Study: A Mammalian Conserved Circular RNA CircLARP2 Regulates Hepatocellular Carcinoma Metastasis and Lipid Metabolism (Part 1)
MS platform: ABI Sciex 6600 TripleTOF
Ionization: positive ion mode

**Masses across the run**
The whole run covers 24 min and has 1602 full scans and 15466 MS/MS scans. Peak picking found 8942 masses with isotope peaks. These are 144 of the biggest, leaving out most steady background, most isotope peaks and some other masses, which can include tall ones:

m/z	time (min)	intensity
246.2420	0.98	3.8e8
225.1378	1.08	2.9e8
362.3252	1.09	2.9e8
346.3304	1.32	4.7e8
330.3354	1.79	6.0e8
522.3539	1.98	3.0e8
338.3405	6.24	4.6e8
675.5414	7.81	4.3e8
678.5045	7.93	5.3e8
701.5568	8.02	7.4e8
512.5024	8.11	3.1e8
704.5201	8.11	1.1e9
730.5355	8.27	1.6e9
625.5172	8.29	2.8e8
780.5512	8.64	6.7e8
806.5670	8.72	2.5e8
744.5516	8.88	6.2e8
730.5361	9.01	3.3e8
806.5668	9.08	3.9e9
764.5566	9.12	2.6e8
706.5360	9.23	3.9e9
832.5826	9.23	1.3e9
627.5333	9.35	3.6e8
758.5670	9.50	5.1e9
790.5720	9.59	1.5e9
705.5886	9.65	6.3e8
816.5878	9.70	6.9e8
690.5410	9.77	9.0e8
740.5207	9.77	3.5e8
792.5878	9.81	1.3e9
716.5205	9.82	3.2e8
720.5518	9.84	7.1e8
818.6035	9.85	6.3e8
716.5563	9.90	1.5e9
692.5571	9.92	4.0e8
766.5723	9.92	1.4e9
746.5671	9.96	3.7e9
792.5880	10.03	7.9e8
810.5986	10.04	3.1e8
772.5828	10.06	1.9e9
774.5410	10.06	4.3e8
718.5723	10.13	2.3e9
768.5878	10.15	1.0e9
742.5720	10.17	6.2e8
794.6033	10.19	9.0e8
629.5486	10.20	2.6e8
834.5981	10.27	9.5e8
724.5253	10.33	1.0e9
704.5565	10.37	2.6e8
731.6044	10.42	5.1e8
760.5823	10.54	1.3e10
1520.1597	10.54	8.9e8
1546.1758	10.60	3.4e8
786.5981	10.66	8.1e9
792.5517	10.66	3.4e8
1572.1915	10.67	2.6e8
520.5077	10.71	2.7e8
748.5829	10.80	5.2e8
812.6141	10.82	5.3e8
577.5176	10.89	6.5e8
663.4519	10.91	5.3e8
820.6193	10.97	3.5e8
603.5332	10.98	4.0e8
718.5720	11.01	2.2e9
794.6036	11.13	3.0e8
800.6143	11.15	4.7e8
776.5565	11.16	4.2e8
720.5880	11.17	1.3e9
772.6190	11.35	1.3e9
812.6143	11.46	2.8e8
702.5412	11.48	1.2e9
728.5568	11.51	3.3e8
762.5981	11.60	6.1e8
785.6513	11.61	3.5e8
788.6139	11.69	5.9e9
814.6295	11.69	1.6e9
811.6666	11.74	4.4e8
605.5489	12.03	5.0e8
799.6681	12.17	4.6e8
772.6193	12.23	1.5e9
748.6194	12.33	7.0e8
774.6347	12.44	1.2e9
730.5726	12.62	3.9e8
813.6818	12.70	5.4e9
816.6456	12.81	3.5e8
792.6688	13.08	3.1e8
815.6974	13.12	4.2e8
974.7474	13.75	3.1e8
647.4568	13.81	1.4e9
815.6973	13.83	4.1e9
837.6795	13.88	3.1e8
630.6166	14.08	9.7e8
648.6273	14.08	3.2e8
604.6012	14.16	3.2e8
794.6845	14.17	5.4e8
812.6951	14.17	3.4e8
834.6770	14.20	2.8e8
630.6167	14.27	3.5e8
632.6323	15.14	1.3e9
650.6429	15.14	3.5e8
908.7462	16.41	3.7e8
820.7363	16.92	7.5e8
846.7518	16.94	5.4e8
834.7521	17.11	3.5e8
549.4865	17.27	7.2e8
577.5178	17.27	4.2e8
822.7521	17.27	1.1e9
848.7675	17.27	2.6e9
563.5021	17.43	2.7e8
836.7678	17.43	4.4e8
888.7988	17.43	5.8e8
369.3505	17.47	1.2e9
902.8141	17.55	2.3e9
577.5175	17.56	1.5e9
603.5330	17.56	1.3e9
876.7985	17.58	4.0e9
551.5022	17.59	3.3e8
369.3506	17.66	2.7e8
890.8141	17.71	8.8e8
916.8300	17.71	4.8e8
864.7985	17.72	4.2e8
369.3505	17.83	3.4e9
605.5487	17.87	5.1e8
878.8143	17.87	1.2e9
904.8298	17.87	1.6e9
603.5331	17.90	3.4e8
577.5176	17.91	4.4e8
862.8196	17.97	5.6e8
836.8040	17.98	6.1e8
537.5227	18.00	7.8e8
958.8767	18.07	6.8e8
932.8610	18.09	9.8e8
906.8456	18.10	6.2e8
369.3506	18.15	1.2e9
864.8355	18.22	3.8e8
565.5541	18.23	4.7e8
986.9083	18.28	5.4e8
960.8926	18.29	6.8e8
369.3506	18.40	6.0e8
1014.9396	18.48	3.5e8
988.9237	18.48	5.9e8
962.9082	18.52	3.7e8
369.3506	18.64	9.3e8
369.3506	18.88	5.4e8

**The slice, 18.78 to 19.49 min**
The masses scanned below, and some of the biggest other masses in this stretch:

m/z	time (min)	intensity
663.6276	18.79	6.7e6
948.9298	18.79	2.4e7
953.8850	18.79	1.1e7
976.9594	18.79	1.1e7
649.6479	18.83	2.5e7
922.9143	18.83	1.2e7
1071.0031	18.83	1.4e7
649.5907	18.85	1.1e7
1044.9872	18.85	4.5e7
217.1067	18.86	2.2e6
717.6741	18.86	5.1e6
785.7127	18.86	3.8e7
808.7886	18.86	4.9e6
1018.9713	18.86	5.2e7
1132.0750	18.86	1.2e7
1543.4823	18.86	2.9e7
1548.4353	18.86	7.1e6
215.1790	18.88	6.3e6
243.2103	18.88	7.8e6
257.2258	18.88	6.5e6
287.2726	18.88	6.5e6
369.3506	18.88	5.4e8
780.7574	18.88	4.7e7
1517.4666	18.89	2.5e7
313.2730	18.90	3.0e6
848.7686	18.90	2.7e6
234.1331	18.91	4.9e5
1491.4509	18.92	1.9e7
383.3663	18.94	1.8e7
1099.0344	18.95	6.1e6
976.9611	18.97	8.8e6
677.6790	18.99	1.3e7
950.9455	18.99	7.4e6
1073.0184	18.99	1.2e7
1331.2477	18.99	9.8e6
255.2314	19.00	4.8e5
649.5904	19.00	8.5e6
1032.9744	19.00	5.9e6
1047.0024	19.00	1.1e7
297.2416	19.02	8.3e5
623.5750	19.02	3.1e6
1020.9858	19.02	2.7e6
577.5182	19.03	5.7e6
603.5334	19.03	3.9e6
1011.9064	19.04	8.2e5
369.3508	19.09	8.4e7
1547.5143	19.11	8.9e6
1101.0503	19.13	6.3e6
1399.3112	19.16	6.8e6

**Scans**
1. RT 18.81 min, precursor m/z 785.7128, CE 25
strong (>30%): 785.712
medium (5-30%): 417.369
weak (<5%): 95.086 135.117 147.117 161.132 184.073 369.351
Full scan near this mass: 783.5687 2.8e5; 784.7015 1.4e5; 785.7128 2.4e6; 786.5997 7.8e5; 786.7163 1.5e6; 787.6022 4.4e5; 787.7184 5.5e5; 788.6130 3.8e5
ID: Likely the lipid CE 26:1 (C53H94O2, [M+Na]+). Estimated probability 0.73.
Peaks:
147.117 C11H15+
161.132 C12H17+
369.351 C27H45+
417.369 C26H50NaO2+
785.712 precursor

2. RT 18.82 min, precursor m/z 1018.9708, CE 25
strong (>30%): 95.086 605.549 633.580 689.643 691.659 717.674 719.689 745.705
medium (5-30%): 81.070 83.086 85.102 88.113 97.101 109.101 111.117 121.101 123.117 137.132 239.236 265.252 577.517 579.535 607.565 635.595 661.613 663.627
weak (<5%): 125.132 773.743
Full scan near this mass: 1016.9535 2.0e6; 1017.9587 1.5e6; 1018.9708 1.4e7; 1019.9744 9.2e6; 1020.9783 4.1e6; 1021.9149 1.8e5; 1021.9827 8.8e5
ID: triacylglycerol; TG 62:1; C65H124O6; [M+NH4]+.
Peaks:
81.070 C6H9+
83.086 C6H11+
85.102 C6H13+
88.113 C5H14N+
95.086 C7H11+
97.101 C7H13+
109.101 C8H13+
111.117 C8H15+
121.101 C9H13+
123.117 C9H15+
125.132 C9H17+
137.132 C10H17+
239.236 C16H31O+
265.252 C18H33O+
579.535 C37H71O4+
605.549 C39H73O4+
607.565 C39H75O4+
633.580 C41H77O4+
661.613 C43H81O4+
663.627 C43H83O4+
689.643 C45H85O4+
691.659 C45H87O4+
717.674 C47H89O4+
745.705 C49H93O4+

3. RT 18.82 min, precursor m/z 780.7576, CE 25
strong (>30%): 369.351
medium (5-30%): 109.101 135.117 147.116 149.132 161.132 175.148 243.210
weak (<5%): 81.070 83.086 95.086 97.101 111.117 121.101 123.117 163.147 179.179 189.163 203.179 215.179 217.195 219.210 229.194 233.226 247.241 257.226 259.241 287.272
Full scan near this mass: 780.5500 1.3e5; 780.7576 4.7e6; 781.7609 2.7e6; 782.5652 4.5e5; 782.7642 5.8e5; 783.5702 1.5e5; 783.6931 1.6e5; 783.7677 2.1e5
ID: Appears at about the same time as scan 1, and together they fit one molecule, C53H94O2, as [M+Na]+ there and [M+NH4]+ here. Likely the lipid CE 26:1 (C53H94O2, [M+NH4]+). Estimated probability 0.72.
Peaks:
95.086 C7H11+
109.101 C8H13+
135.117 C10H15+
147.116 C11H15+
149.132 C11H17+
161.132 C12H17+
175.148 C13H19+
189.163 C14H21+
215.179 C16H23+
243.210 C18H27+
369.351 C27H45+

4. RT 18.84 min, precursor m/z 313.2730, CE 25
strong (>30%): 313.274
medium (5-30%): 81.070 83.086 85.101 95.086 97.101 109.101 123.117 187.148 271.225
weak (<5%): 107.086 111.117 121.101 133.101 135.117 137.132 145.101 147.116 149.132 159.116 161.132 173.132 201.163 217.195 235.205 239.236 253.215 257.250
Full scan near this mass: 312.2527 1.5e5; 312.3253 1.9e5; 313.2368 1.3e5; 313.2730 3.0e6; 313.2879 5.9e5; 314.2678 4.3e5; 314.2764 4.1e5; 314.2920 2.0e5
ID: Tentatively the lipid MG 16:0 (C19H38O4, [M+H-H2O]+). Estimated probability 0.69.
Peaks:
81.070 C6H9+
83.086 C6H11+
85.101 C6H13+
95.086 C7H11+
97.101 C7H13+
107.086 C8H11+
109.101 C8H13+
111.117 C8H15+
121.101 C9H13+
123.117 C9H15+
133.101 C10H13+
135.117 C10H15+
137.132 C10H17+
145.101 C11H13+
147.116 C11H15+
149.132 C11H17+
159.116 C12H15+
161.132 C12H17+
217.195 C16H25+
235.205 C16H27O+
313.274 precursor

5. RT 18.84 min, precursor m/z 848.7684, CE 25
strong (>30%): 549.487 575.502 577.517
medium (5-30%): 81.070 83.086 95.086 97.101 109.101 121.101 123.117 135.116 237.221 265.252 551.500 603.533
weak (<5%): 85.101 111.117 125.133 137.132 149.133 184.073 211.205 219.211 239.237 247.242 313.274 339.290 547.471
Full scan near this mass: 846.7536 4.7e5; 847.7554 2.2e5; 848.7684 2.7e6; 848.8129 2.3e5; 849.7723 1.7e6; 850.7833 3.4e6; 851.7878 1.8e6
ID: [M+NH4]+ of TG 50:2, C53H98O6 (rule-based lipid annotation).
Peaks:
81.070 C6H9+
83.086 C6H11+
95.086 C7H11+
97.101 C7H13+
109.101 C8H13+
121.101 C9H13+
123.117 C9H15+
135.116 C10H15+
237.221 C16H29O+
239.237 C16H31O+
265.252 C18H33O+
549.487 C35H65O4+
575.502 C37H67O4+
577.517 C37H69O4+
603.533 C39H71O4+

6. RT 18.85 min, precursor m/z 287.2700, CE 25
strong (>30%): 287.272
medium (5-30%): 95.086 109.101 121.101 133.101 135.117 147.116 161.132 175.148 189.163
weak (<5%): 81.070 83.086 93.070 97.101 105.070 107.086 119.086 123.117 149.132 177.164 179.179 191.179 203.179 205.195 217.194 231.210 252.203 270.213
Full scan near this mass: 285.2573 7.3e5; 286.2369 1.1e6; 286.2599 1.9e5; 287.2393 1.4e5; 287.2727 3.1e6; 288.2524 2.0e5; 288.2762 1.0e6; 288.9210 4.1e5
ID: Low-mass fragments fit 123.117 C9H15+, 109.101 C8H13+, 97.101 C7H13+, 95.086 C7H11+, 83.086 C6H11+, 81.070 C6H9+.

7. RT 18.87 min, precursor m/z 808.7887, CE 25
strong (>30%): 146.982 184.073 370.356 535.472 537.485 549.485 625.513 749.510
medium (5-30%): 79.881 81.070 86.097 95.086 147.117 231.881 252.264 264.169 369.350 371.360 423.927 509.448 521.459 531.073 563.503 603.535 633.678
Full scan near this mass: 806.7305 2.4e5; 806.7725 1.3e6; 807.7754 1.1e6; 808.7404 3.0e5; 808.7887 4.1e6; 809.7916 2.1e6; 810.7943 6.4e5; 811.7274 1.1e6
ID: Low-mass fragments fit 147.117 C11H15+, 95.086 C7H11+, 86.097 C5H12N+, 81.070 C6H9+.

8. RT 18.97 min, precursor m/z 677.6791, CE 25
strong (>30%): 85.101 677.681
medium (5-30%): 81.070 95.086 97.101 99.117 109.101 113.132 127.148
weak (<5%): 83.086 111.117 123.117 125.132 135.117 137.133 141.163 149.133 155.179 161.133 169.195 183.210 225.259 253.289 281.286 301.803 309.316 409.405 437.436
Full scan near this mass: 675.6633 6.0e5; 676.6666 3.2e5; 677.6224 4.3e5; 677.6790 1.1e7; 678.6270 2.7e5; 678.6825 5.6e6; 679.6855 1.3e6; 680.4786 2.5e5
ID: Level 4: C45H89O3+.
Peaks:
81.070 C6H9+
83.086 C6H11+
85.101 C6H13+
95.086 C7H11+
97.101 C7H13+
99.117 C7H15+
109.101 C8H13+
113.132 C8H17+
127.148 C9H19+
141.163 C10H21+
677.681 precursor

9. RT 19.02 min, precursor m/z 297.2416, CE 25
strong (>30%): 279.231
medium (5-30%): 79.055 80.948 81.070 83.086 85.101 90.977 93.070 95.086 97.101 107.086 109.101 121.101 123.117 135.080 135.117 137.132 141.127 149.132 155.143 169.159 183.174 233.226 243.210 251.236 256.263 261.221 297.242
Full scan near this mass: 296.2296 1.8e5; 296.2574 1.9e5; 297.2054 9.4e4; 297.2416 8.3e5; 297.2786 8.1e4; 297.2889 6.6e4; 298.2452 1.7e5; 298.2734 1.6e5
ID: Composition C18H33O3+; not identified further. Estimated probability 1.00.
Peaks:
79.055 C6H7+
81.070 C6H9+
83.086 C6H11+
85.101 C6H13+
93.070 C7H9+
95.086 C7H11+
97.101 C7H13+
107.086 C8H11+
109.101 C8H13+
121.101 C9H13+
123.117 C9H15+
135.080 C9H11O+
135.117 C10H15+
137.132 C10H17+
141.127 C9H17O+
149.132 C11H17+
155.143 C10H19O+
169.159 C11H21O+
183.174 C12H23O+
233.226 C17H29+ loss of CH2O2 + H2O
243.210 C18H27+ loss of 3 H2O
251.236 C17H31O+ loss of CH2O2
261.221 C18H29O+ loss of 2 H2O
279.231 C18H31O2+ loss of H2O
297.242 precursor

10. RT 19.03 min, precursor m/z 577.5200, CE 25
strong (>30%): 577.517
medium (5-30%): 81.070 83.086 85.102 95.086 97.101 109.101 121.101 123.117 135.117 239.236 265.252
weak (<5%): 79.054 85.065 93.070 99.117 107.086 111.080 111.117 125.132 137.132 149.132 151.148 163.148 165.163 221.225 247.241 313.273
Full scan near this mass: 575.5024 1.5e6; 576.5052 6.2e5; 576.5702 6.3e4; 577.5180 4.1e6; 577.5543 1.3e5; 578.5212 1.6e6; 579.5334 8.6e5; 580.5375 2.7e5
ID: Composition C37H69O4+; not identified further. Estimated probability 1.00. Likely class: Glycerolipids.
Peaks:
79.054 C6H7+
81.070 C6H9+
83.086 C6H11+
85.065 C5H9O+
85.102 C6H13+
93.070 C7H9+
95.086 C7H11+
97.101 C7H13+
99.117 C7H15+
107.086 C8H11+
109.101 C8H13+
111.080 C7H11O+
111.117 C8H15+
121.101 C9H13+
123.117 C9H15+
125.132 C9H17+
135.117 C10H15+
137.132 C10H17+
149.132 C11H17+
151.148 C11H19+
163.148 C12H19+
165.163 C12H21+
239.236 C16H31O+
313.273 C19H37O3+
577.517 precursor

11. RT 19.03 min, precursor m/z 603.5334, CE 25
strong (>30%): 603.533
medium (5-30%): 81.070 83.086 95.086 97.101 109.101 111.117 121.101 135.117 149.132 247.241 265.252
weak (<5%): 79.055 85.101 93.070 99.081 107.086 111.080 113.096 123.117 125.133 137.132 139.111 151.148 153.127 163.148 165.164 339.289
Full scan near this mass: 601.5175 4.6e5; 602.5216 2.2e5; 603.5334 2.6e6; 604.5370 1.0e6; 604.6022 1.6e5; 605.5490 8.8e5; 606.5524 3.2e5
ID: Composition C39H71O4+; not identified further. Estimated probability 1.00. Likely class: Glycerolipids.
Peaks:
79.055 C6H7+
81.070 C6H9+
83.086 C6H11+
85.101 C6H13+
93.070 C7H9+
95.086 C7H11+
97.101 C7H13+
99.081 C6H11O+
107.086 C8H11+
109.101 C8H13+
111.080 C7H11O+
111.117 C8H15+
113.096 C7H13O+
121.101 C9H13+
123.117 C9H15+
125.133 C9H17+
135.117 C10H15+
137.132 C10H17+
139.111 C9H15O+
149.132 C11H17+
151.148 C11H19+
153.127 C10H17O+
163.148 C12H19+
165.164 C12H21+
247.241 C18H31+
265.252 C18H33O+
339.289 C21H39O3+
603.533 precursor

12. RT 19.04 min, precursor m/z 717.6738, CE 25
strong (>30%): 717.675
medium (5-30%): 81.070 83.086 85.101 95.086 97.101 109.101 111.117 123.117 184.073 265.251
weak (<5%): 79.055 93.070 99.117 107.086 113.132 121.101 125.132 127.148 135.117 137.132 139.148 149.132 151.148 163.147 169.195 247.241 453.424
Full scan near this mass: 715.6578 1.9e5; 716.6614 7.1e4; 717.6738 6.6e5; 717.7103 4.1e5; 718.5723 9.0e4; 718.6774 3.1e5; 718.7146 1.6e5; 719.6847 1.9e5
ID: This mass peaks at the same time as that of scan 2, which has this ion among its fragments, so it may be a piece broken off in the ion source. Going by this scan only: The ion is best explained as C47H89O4+.
Peaks:
79.055 C6H7+
81.070 C6H9+
83.086 C6H11+
85.101 C6H13+
93.070 C7H9+
95.086 C7H11+
97.101 C7H13+
99.117 C7H15+
107.086 C8H11+
109.101 C8H13+
111.117 C8H15+
113.132 C8H17+
121.101 C9H13+
123.117 C9H15+
125.132 C9H17+
127.148 C9H19+
135.117 C10H15+
137.132 C10H17+
139.148 C10H19+
149.132 C11H17+
151.148 C11H19+
163.147 C12H19+
169.195 C12H25+
247.241 C18H31+
717.675 precursor

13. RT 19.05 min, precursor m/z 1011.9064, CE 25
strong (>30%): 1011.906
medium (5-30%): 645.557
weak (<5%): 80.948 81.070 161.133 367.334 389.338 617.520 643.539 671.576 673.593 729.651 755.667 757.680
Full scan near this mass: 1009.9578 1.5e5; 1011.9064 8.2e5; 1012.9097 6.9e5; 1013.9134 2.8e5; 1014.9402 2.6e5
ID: Ion C67H120NaO4+, likely [M+Na]+ of C67H120O4; structure open. This ion alone may not settle the call. Estimated probability 0.74.
Peaks:
81.070 C6H9+
161.133 C12H17+
645.557 C43H74NaO2+
671.576 C45H76NaO2+
673.593 C47H77O2+
729.651 C49H86NaO2+
755.667 C51H88NaO2+
1011.906 precursor

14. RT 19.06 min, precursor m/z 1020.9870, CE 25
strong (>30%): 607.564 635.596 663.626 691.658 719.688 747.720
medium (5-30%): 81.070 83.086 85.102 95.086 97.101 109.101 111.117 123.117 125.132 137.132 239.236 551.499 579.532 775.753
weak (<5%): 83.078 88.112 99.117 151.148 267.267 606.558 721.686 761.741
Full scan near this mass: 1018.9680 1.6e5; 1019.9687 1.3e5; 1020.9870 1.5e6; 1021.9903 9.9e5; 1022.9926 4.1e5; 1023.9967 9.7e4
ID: [M+NH4]+ of TG 62:0, C65H126O6 (rule-based lipid annotation).
Peaks:
81.070 C6H9+
83.086 C6H11+
85.102 C6H13+
95.086 C7H11+
97.101 C7H13+
109.101 C8H13+
111.117 C8H15+
123.117 C9H15+
125.132 C9H17+
137.132 C10H17+
239.236 C16H31O+
607.564 C39H75O4+
635.596 C41H79O4+
691.658 C45H87O4+
775.753 C51H99O4+

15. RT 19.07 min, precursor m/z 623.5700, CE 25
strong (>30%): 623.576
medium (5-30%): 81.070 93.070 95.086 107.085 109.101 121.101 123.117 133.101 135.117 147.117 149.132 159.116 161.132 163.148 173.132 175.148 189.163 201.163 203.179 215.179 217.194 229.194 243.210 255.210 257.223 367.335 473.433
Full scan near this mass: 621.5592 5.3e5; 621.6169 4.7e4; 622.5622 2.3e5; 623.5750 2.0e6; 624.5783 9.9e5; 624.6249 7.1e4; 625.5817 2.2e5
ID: Formula candidates: C38H75N2O4+ 0.73. If C38H75N2O4+: assigned product ions: 257.223 C14H29N2O2+, 255.210 C19H27+, 243.210 C18H27+, 229.194 C17H25+, 217.194 C16H25+, 215.179 C16H23+, 203.179 C15H23+, 201.163 C15H21+, 189.163 C14H21+, 175.148 C13H19+, 173.132 C13H17+, 163.148 C12H19+, 161.132 C12H17+, 159.116 C12H15+, 149.132 C11H17+, 147.117 C11H15+, 135.117 C10H15+, 133.101 C10H13+, 123.117 C9H15+, 121.101 C9H13+, 109.101 C8H13+, 107.085 C8H11+, 95.086 C7H11+, 93.070 C7H9+, 81.070 C6H9+.

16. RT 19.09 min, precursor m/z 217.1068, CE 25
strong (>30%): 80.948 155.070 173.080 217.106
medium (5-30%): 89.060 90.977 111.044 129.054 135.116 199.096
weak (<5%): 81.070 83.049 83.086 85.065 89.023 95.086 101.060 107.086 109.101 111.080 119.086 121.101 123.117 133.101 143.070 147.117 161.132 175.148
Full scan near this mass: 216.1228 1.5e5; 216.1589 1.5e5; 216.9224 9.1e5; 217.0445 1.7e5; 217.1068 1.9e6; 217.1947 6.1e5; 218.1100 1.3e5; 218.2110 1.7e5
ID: Ion C10H17O5+, likely [M+H]+ of C10H16O5; structure open. Estimated probability 0.78.
Ranked candidates:
Lactone G (AA-DEG), O=C1CCCCC(=O)OCCOCCO1 as [M+H]+ 29%
bis(2-hydroxyethyl) hexanedioate, O=C(CCCCC(=O)OCCO)OCCO as [M+H-H2O]+ 5%
something else 66%
Peaks:
83.049 C5H7O+
83.086 C6H11+
89.060 C4H9O2+
95.086 C7H11+
101.060 C5H9O2+
111.044 C6H7O2+
121.101 C9H13+ loss of CH4O5
129.054 C6H9O3+ loss of C4H8O2
143.070 C7H11O3+ loss of C3H6O2
155.070 C8H11O3+ loss of C2H6O2
173.080 C8H13O4+ loss of C2H4O
199.096 C10H15O4+ loss of H2O
217.106 precursor

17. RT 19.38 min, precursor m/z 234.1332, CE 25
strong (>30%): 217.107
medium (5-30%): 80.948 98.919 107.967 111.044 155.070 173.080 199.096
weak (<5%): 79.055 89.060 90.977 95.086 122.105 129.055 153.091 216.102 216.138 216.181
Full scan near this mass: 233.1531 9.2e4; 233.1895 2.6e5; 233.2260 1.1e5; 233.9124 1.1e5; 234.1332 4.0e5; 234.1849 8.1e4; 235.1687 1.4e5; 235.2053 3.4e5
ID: This mass peaks at the same time as that of scan 16, and the two masses fit one molecule, C10H16O5, as [M+H]+ there and [M+NH4]+ here. Likely Lactone G (AA-DEG), O=C1CCCCC(=O)OCCOCCO1 (C10H16O5, [M+NH4]+). Estimated probability 0.82.
Ranked candidates for C10H16O5 [M+NH4]+:
Lactone G (AA-DEG), O=C1CCCCC(=O)OCCOCCO1 82%
something else 18%
Peaks:
111.044 C6H7O2+
155.070 C8H11O3+
173.080 C8H13O4+ loss of C2H7NO
199.096 C10H15O4+ loss of H2O + NH3
217.107 C10H17O5+ loss of NH3

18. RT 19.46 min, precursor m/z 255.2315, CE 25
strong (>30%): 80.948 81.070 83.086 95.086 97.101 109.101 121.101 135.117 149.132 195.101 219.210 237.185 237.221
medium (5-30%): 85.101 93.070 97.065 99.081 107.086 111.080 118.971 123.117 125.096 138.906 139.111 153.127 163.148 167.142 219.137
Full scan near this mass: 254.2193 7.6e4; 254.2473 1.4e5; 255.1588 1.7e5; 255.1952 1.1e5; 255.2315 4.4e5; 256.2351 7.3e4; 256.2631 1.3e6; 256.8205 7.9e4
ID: Composition C16H31O2+; not identified further. Estimated probability 1.00.
Peaks:
81.070 C6H9+
83.086 C6H11+
85.101 C6H13+
93.070 C7H9+
95.086 C7H11+
97.065 C6H9O+
97.101 C7H13+
99.081 C6H11O+
107.086 C8H11+
109.101 C8H13+
111.080 C7H11O+
121.101 C9H13+
123.117 C9H15+
125.096 C8H13O+
135.117 C10H15+
139.111 C9H15O+
153.127 C10H17O+
167.142 C11H19O+ loss of C5H12O
219.210 C16H27+ loss of 2 H2O
237.221 C16H29O+ loss of H2O

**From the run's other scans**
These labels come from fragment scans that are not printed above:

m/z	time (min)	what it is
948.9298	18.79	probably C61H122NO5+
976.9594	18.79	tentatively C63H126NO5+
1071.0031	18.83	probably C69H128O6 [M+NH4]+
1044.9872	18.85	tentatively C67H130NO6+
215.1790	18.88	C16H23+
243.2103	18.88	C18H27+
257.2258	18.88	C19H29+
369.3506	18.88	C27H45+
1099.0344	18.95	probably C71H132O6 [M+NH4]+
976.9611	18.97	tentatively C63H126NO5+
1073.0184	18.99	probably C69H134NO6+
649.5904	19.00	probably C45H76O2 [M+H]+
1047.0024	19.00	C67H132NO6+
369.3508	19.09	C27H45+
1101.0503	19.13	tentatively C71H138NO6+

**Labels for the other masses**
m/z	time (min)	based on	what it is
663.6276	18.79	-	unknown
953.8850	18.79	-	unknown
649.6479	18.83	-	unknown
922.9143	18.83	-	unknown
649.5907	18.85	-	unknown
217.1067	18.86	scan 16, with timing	probably [M+H]+ of the molecule that gives 234.1331 (likely Lactone G (AA-DEG)), usually a lab contaminant
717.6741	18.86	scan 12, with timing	C47H89O4+, probably an in-source fragment of the molecule that gives 1018.9713 (TG 62:1)
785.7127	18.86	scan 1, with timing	probably [M+Na]+ of the molecule that gives 780.7574 (likely CE 26:1)
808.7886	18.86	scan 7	unknown
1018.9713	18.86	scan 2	TG 62:1, C65H124O6 [M+NH4]+
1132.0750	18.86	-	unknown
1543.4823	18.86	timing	probably [2M+NH4]+ of the molecule that gives 780.7574 (likely CE 26:1)
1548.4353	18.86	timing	probably [2M+Na]+ of the molecule that gives 780.7574 (likely CE 26:1)
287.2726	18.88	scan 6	unknown
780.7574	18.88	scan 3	likely CE 26:1, C53H94O2 [M+NH4]+
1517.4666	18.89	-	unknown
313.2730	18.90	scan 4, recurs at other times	tentatively MG 16:0, C19H38O4 [M+H-H2O]+ (perhaps background, or a peak's tail)
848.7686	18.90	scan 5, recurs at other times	TG 50:2, C53H98O6 [M+NH4]+ (perhaps background, or a peak's tail)
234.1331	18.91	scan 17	likely Lactone G (AA-DEG), C10H16O5 [M+NH4]+, usually a lab contaminant
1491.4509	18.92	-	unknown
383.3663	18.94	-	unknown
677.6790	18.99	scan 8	C45H89O3+
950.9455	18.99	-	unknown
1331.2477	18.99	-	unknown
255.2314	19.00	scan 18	C16H31O2+
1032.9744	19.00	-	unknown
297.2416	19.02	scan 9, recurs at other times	C18H33O3+ (perhaps background, or a peak's tail)
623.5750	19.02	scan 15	unknown
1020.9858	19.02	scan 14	TG 62:0, C65H126O6 [M+NH4]+
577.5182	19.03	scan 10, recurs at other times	C37H69O4+ (perhaps background, or a peak's tail)
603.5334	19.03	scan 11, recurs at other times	C39H71O4+ (perhaps background, or a peak's tail)
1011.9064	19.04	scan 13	probably C67H120O4 [M+Na]+
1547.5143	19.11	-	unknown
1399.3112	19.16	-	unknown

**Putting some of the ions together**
- At 18.86 min, 2 masses probably come from one molecule, TG 62:1 (C65H124O6): 1018.9713 [M+NH4]+ and 717.6741 fragment.
- At 18.88 min, 4 masses probably come from one molecule, likely CE 26:1 (C53H94O2): 780.7574 [M+NH4]+, 785.7127 [M+Na]+, 1548.4353 [2M+Na]+ and 1543.4823 [2M+NH4]+.
- At 18.91 min, 2 masses probably come from one molecule, likely Lactone G (AA-DEG) (C10H16O5), usually a lab contaminant: 234.1331 [M+NH4]+ and 217.1067 [M+H]+.